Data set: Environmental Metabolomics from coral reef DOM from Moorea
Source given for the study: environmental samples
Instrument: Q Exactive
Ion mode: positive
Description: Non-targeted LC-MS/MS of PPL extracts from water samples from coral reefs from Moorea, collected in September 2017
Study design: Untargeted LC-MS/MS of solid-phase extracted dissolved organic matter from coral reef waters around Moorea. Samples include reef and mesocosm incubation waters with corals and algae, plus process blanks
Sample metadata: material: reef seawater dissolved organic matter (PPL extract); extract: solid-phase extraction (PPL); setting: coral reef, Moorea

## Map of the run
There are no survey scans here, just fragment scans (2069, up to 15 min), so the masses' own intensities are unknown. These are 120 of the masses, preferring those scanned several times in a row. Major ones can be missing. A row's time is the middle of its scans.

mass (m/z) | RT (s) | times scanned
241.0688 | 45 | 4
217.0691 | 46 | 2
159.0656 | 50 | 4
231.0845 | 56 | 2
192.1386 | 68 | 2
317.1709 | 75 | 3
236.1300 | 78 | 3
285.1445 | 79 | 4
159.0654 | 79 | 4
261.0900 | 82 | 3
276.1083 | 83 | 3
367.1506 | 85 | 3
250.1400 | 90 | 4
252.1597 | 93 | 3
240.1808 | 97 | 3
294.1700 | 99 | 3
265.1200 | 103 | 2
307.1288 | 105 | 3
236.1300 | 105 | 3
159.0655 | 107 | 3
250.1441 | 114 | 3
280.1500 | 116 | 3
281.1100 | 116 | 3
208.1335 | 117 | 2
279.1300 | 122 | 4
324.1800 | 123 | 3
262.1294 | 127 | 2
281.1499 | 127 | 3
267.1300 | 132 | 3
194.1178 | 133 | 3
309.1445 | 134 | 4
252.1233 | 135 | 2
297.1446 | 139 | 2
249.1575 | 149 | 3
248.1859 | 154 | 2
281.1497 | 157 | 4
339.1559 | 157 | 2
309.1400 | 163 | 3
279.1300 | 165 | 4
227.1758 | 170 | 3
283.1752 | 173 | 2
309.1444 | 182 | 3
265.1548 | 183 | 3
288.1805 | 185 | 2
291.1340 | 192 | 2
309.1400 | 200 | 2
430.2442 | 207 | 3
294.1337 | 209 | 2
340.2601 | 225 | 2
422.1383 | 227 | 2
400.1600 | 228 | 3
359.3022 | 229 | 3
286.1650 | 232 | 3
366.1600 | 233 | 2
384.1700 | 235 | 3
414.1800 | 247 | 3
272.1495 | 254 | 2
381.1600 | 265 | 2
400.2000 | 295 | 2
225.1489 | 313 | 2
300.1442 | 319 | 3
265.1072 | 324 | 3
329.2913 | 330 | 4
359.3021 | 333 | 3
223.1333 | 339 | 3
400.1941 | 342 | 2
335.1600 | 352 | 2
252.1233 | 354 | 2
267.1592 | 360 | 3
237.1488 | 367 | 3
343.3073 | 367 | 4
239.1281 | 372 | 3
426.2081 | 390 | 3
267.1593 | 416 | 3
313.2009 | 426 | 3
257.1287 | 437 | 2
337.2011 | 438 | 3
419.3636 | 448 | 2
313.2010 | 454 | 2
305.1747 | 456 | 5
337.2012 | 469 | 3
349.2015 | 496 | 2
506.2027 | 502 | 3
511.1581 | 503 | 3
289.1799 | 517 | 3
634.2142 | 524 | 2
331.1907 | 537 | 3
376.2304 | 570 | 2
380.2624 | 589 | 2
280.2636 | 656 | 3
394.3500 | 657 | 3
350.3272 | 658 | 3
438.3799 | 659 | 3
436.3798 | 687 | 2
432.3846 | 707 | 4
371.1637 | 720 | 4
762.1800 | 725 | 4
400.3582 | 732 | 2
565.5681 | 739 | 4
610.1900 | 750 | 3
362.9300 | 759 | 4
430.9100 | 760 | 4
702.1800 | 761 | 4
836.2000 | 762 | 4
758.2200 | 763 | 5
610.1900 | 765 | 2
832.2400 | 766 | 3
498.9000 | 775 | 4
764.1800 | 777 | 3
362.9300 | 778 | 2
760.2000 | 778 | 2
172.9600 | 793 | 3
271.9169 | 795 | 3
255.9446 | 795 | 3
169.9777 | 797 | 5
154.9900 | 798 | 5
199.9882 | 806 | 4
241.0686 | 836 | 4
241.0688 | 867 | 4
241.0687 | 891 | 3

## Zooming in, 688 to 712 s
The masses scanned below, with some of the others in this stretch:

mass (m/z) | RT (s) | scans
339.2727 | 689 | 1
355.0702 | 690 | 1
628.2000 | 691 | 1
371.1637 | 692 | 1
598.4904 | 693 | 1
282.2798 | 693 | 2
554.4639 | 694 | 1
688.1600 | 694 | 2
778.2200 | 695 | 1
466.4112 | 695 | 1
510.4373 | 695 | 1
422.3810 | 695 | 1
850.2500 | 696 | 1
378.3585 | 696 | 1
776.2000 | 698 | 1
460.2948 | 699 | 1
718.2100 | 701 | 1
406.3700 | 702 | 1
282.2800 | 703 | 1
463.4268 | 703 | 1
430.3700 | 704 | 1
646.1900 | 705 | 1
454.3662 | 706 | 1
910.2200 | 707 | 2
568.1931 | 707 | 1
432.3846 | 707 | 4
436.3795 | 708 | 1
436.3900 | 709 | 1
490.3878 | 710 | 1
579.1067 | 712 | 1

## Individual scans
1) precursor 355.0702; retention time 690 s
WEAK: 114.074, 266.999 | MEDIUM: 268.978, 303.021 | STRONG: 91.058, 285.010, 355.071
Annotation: Reads as siloxane background ion. (p = 0.95)

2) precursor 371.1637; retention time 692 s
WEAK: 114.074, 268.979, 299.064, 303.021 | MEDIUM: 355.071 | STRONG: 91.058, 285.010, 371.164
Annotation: Reads as siloxane background ion. (p = 0.95)

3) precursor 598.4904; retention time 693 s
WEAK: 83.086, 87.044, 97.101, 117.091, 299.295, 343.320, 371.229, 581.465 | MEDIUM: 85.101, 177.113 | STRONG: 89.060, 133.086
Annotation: Tentatively CCCCCCCCCCCCCCCOCCOCCOCCOCCOCCOCCOCCOCCO or a related isomer (C31H64O9, [M+NH4]+). (p = 0.68). Likely class: Organooxygen compounds.
Fragment ions: 581.465 C31H65O9+ (loss of NH3); 371.229 C16H35O9+; 299.295 C19H39O2+; 117.091 C6H13O2+; 97.101 C7H13+; 87.044 C4H7O2+; 85.101 C6H13+; 83.086 C6H11+

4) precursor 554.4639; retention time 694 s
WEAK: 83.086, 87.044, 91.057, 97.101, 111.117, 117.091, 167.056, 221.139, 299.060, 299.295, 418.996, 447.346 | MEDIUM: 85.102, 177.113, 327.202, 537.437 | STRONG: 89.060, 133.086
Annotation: C29H64NO8+; most likely C29H60O8 as [M+NH4]+. No structure assigned. (p = 0.97). Likely class: Organooxygen compounds.
Possible structures for C29H60O8 [M+NH4]+ (probability): CCCCCCCCCCCCCCCOCCOCCOCCOCCOCCOCCOCCO 48%; other 52%
Fragment ions: 537.437 C29H61O8+ (loss of NH3); 327.202 C14H31O8+; 299.295 C19H39O2+; 117.091 C6H13O2+; 111.117 C8H15+; 97.101 C7H13+; 87.044 C4H7O2+; 85.102 C6H13+; 83.086 C6H11+

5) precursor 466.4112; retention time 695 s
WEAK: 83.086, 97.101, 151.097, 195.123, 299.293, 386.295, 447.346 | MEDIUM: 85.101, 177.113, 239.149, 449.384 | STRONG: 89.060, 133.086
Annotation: Tentatively CCCCCCCCCCCCCCCOCCOCCOCCOCCOCCO or a related isomer (C25H52O6, [M+NH4]+). (p = 0.54). Likely class: Organooxygen compounds.
Fragment ions: 449.384 C25H53O6+ (loss of NH3); 239.149 C10H23O6+; 195.123 C8H19O5+; 151.097 C6H15O4+; 97.101 C7H13+; 85.101 C6H13+

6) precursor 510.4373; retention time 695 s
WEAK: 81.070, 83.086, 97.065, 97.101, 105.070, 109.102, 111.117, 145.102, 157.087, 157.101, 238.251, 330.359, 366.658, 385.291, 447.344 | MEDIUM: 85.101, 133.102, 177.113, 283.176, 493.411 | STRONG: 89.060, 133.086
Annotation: C27H60NO7+; most likely C27H56O7 as [M+NH4]+. No structure assigned. (p = 0.95). Likely class: Organooxygen compounds.
Possible structures for C27H56O7 [M+NH4]+ (probability): CCCCCCCCCCCCCCCOCCOCCOCCOCCOCCOCCO 50%; other 50%
Fragment ions: 493.411 C27H57O7+ (loss of NH3); 283.176 C12H27O7+; 157.087 C8H13O3+; 133.102 C10H13+; 111.117 C8H15+; 109.102 C8H13+; 105.070 C8H9+; 97.101 C7H13+; 97.065 C6H9O+; 85.101 C6H13+; 83.086 C6H11+; 81.070 C6H9+

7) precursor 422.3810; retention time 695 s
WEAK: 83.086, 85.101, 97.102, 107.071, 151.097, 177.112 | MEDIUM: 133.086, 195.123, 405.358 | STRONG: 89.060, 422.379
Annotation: Low-mass fragments fit 151.097 C6H15O4+, 133.086 C6H13O3+, 107.071 C4H11O3+, 89.060 C4H9O2+, 85.101 C6H13+. Often a marker: 133.086 (polyethylene glycol unit), 89.060 (polyethylene glycol unit); isomers are possible.

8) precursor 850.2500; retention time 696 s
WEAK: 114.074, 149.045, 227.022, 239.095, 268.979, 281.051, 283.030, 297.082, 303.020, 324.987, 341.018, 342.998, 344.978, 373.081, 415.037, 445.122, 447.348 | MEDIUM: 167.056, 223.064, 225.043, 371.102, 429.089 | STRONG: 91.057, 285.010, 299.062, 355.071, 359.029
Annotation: Reads as siloxane background ion. (p = 0.95)

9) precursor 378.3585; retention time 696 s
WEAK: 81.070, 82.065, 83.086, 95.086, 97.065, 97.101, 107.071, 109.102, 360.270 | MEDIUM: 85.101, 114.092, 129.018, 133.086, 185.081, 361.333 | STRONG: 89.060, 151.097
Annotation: Tentatively 2-[2-(2-pentadecoxyethoxy)ethoxy]ethanol, CCCCCCCCCCCCCCCOCCOCCOCCO or a related isomer (C21H44O4, [M+NH4]+). (p = 0.64). Likely class: Organooxygen compounds.
Fragment ions: 361.333 C21H45O4+ (loss of NH3); 151.097 C6H15O4+; 109.102 C8H13+; 107.071 C4H11O3+; 97.101 C7H13+; 97.065 C6H9O+; 95.086 C7H11+; 85.101 C6H13+

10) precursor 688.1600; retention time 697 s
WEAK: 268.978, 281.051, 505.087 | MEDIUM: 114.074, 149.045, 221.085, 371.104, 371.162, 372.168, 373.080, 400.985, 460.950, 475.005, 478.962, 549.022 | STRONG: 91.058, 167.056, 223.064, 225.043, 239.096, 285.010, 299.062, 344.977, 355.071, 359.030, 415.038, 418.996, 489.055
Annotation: Reads as siloxane background ion. (p = 0.95)

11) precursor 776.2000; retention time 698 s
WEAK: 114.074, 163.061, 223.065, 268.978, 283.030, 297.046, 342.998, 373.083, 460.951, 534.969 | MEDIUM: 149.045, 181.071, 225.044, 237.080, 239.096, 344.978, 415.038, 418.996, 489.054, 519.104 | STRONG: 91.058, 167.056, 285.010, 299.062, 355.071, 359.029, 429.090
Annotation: Reads as siloxane background ion. (p = 0.95)

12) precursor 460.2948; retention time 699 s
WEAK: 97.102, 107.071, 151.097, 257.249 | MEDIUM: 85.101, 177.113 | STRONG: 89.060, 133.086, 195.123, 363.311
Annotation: [M+NH4]+ of C20H42O8S; probably CCCCCCCCCCCCOCCOCCOCCOCCOS(=O)(=O)O or a near isomer. (p = 0.75). Likely class: Organic sulfuric acids and derivatives.
Fragment ions: 363.311 C20H43O5+ (loss of H3NO3S); 195.123 C8H19O5+; 177.113 C8H17O4+; 151.097 C6H15O4+; 133.086 C6H13O3+; 107.071 C4H11O3+; 89.060 C4H9O2+; 85.101 C6H13+

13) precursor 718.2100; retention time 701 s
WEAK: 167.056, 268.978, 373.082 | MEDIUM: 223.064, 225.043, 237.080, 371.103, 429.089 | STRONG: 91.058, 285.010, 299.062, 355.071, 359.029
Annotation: Reads as siloxane background ion. (p = 0.95)

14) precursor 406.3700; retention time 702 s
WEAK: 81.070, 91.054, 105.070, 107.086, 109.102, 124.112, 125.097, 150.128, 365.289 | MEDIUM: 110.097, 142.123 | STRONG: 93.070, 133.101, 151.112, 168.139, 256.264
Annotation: Composition C26H48NO2+; not identified further. (p = 0.96).
Fragment ions: 256.264 C16H34NO+ (loss of C10H14O); 168.139 C10H18NO+; 151.112 C10H15O+; 150.128 C10H16N+; 142.123 C8H16NO+; 133.101 C10H13+; 125.097 C8H13O+; 124.112 C8H14N+; 110.097 C7H12N+; 109.102 C8H13+; 107.086 C8H11+; 105.070 C8H9+; 93.070 C7H9+; 91.054 C7H7+; 81.070 C6H9+

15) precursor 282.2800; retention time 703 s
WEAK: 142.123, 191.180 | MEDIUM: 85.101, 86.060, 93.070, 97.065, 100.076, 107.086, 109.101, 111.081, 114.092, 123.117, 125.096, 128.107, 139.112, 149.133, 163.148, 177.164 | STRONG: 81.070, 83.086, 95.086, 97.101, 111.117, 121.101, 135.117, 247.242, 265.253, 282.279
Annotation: A weak lead: FA 18:1 amide, C18H35NO, [M+H]+. (p = 0.52).
Fragment ions: 282.279 C18H36NO+ precursor; 265.253 C18H33O+ (loss of NH3); 247.242 C18H31+ (loss of H2O + NH3); 149.133 C11H17+; 142.123 C8H16NO+ (loss of C10H20); 139.112 C9H15O+ (loss of C9H21N); 135.117 C10H15+; 128.107 C7H14NO+ (loss of C11H22); 125.096 C8H13O+ (loss of C10H23N); 123.117 C9H15+ (loss of C9H21NO); 121.101 C9H13+; 114.092 C6H12NO+ (loss of C12H24); 111.117 C8H15+ (loss of C10H21NO); 111.081 C7H11O+ (loss of C11H25N); 109.101 C8H13+ (loss of C10H23NO); 107.086 C8H11+; 100.076 C5H10NO+ (loss of C13H26); 97.101 C7H13+ (loss of C11H23NO); 97.065 C6H9O+ (loss of C12H27N); 95.086 C7H11+ (loss of C11H25NO); 93.070 C7H9+; 86.060 C4H8NO+ (loss of C14H28); 85.101 C6H13+ (loss of C12H23NO); 83.086 C6H11+ (loss of C12H25NO); 81.070 C6H9+

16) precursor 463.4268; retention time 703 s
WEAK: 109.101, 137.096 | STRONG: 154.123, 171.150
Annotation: Composition C29H55N2O2+; not identified further. A better scan would help confirm this. (p = 0.97).
Fragment ions: 171.150 C9H19N2O+; 154.123 C9H16NO+; 109.101 C8H13+

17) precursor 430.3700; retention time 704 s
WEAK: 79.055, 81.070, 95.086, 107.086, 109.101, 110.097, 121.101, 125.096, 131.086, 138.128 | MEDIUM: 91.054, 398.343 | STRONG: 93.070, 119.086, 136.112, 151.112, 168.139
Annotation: Composition C28H48NO2+; not identified further. (p = 1.00).
Fragment ions: 398.343 C27H44NO+ (loss of CH4O); 168.139 C10H18NO+; 151.112 C10H15O+; 138.128 C9H16N+; 136.112 C9H14N+; 121.101 C9H13+; 119.086 C9H11+; 110.097 C7H12N+; 109.101 C8H13+; 107.086 C8H11+; 95.086 C7H11+; 93.070 C7H9+; 91.054 C7H7+; 81.070 C6H9+

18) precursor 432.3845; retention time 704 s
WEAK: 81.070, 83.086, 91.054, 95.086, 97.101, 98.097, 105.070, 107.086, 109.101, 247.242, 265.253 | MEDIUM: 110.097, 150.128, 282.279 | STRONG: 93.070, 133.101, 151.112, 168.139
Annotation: C28H50NO2+; most likely C28H49NO2 as [M+H]+. No structure assigned. (p = 0.77).
Fragment ions: 282.279 C18H36NO+ (loss of C10H14O); 265.253 C18H33O+ (loss of C10H17NO); 247.242 C18H31+ (loss of C10H19NO2); 168.139 C10H18NO+; 151.112 C10H15O+; 150.128 C10H16N+; 133.101 C10H13+; 110.097 C7H12N+; 109.101 C8H13+; 107.086 C8H11+; 105.070 C8H9+; 98.097 C6H12N+; 93.070 C7H9+; 91.054 C7H7+; 81.070 C6H9+

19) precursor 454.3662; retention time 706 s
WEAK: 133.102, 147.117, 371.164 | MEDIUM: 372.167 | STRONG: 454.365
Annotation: Elutes with scan 18, and together they fit one molecule, C28H49NO2, as [M+H]+ there and [M+Na]+ here. So this ion is probably C28H49NNaO2+.

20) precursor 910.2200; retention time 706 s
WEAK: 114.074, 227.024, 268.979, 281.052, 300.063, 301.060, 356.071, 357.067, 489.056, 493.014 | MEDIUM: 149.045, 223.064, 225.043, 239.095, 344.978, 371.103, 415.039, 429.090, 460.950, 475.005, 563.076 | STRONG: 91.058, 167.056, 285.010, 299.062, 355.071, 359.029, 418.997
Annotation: Reads as siloxane background ion. (p = 0.95)

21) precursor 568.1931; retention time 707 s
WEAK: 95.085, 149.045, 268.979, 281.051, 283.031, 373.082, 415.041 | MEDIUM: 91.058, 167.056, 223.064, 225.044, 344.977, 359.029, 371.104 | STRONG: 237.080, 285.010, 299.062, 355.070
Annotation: Reads as siloxane background ion. (p = 0.95)

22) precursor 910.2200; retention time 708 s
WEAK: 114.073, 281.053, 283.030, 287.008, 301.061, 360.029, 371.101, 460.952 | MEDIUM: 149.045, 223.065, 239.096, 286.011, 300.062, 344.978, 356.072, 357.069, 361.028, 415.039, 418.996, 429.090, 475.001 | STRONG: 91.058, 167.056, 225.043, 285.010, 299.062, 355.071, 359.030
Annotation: Reads as siloxane background ion. (p = 0.95)

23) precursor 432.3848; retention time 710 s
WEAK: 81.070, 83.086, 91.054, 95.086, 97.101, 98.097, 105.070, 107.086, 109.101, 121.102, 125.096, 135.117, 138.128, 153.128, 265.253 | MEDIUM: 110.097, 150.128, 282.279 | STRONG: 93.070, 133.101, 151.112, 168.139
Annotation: C28H50NO2+; most likely C28H49NO2 as [M+H]+. No structure assigned. (p = 0.77).
Fragment ions: 282.279 C18H36NO+ (loss of C10H14O); 168.139 C10H18NO+; 153.128 C10H17O+; 151.112 C10H15O+; 150.128 C10H16N+; 133.101 C10H13+; 125.096 C8H13O+; 121.102 C9H13+; 110.097 C7H12N+; 109.101 C8H13+; 107.086 C8H11+; 105.070 C8H9+; 97.101 C7H13+; 95.086 C7H11+; 93.070 C7H9+; 91.054 C7H7+; 81.070 C6H9+

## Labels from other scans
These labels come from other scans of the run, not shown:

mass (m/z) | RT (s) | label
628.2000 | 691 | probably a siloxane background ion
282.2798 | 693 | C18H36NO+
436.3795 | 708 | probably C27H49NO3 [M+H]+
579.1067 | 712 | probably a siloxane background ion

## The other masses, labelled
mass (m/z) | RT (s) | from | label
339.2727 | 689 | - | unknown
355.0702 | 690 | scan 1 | probably a siloxane background ion
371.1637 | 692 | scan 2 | probably a siloxane background ion
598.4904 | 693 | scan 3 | tentatively CCCCCCCCCCCCCCCOCCOCCOCCOCCOCCOCCOCCOCCO or an isomer, C31H64O9 [M+NH4]+, usually a lab contaminant
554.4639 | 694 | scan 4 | probably C29H60O8 [M+NH4]+
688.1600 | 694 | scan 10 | probably a siloxane background ion
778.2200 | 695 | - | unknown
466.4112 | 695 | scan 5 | tentatively CCCCCCCCCCCCCCCOCCOCCOCCOCCOCCO or an isomer, C25H52O6 [M+NH4]+, usually a lab contaminant
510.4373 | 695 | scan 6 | probably C27H56O7 [M+NH4]+
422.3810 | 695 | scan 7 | unknown
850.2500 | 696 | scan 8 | probably a siloxane background ion
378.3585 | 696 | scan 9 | tentatively 2-[2-(2-pentadecoxyethoxy)ethoxy]ethanol or an isomer, C21H44O4 [M+NH4]+, usually a lab contaminant
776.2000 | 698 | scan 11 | probably a siloxane background ion
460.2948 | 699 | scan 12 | likely CCCCCCCCCCCCOCCOCCOCCOCCOS(=O)(=O)O or an isomer, C20H42O8S [M+NH4]+, usually a lab contaminant
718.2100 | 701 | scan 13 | probably a siloxane background ion
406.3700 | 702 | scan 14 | C26H48NO2+
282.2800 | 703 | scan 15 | tentatively FA 18:1 amide, C18H35NO [M+H]+, usually a lab contaminant
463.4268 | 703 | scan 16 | probably C29H55N2O2+
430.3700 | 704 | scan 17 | C28H48NO2+
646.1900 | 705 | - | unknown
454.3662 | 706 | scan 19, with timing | probably [M+Na]+ of the molecule that gives 432.3846 (C28H49NO2)
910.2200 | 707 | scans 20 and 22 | probably a siloxane background ion
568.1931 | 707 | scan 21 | probably a siloxane background ion
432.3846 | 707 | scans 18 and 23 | probably C28H49NO2 [M+H]+
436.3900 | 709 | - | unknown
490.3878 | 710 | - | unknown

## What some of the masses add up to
- At 707 s, 2 masses probably come from one molecule, C28H49NO2: 432.3846 [M+H]+ and 454.3662 [M+Na]+.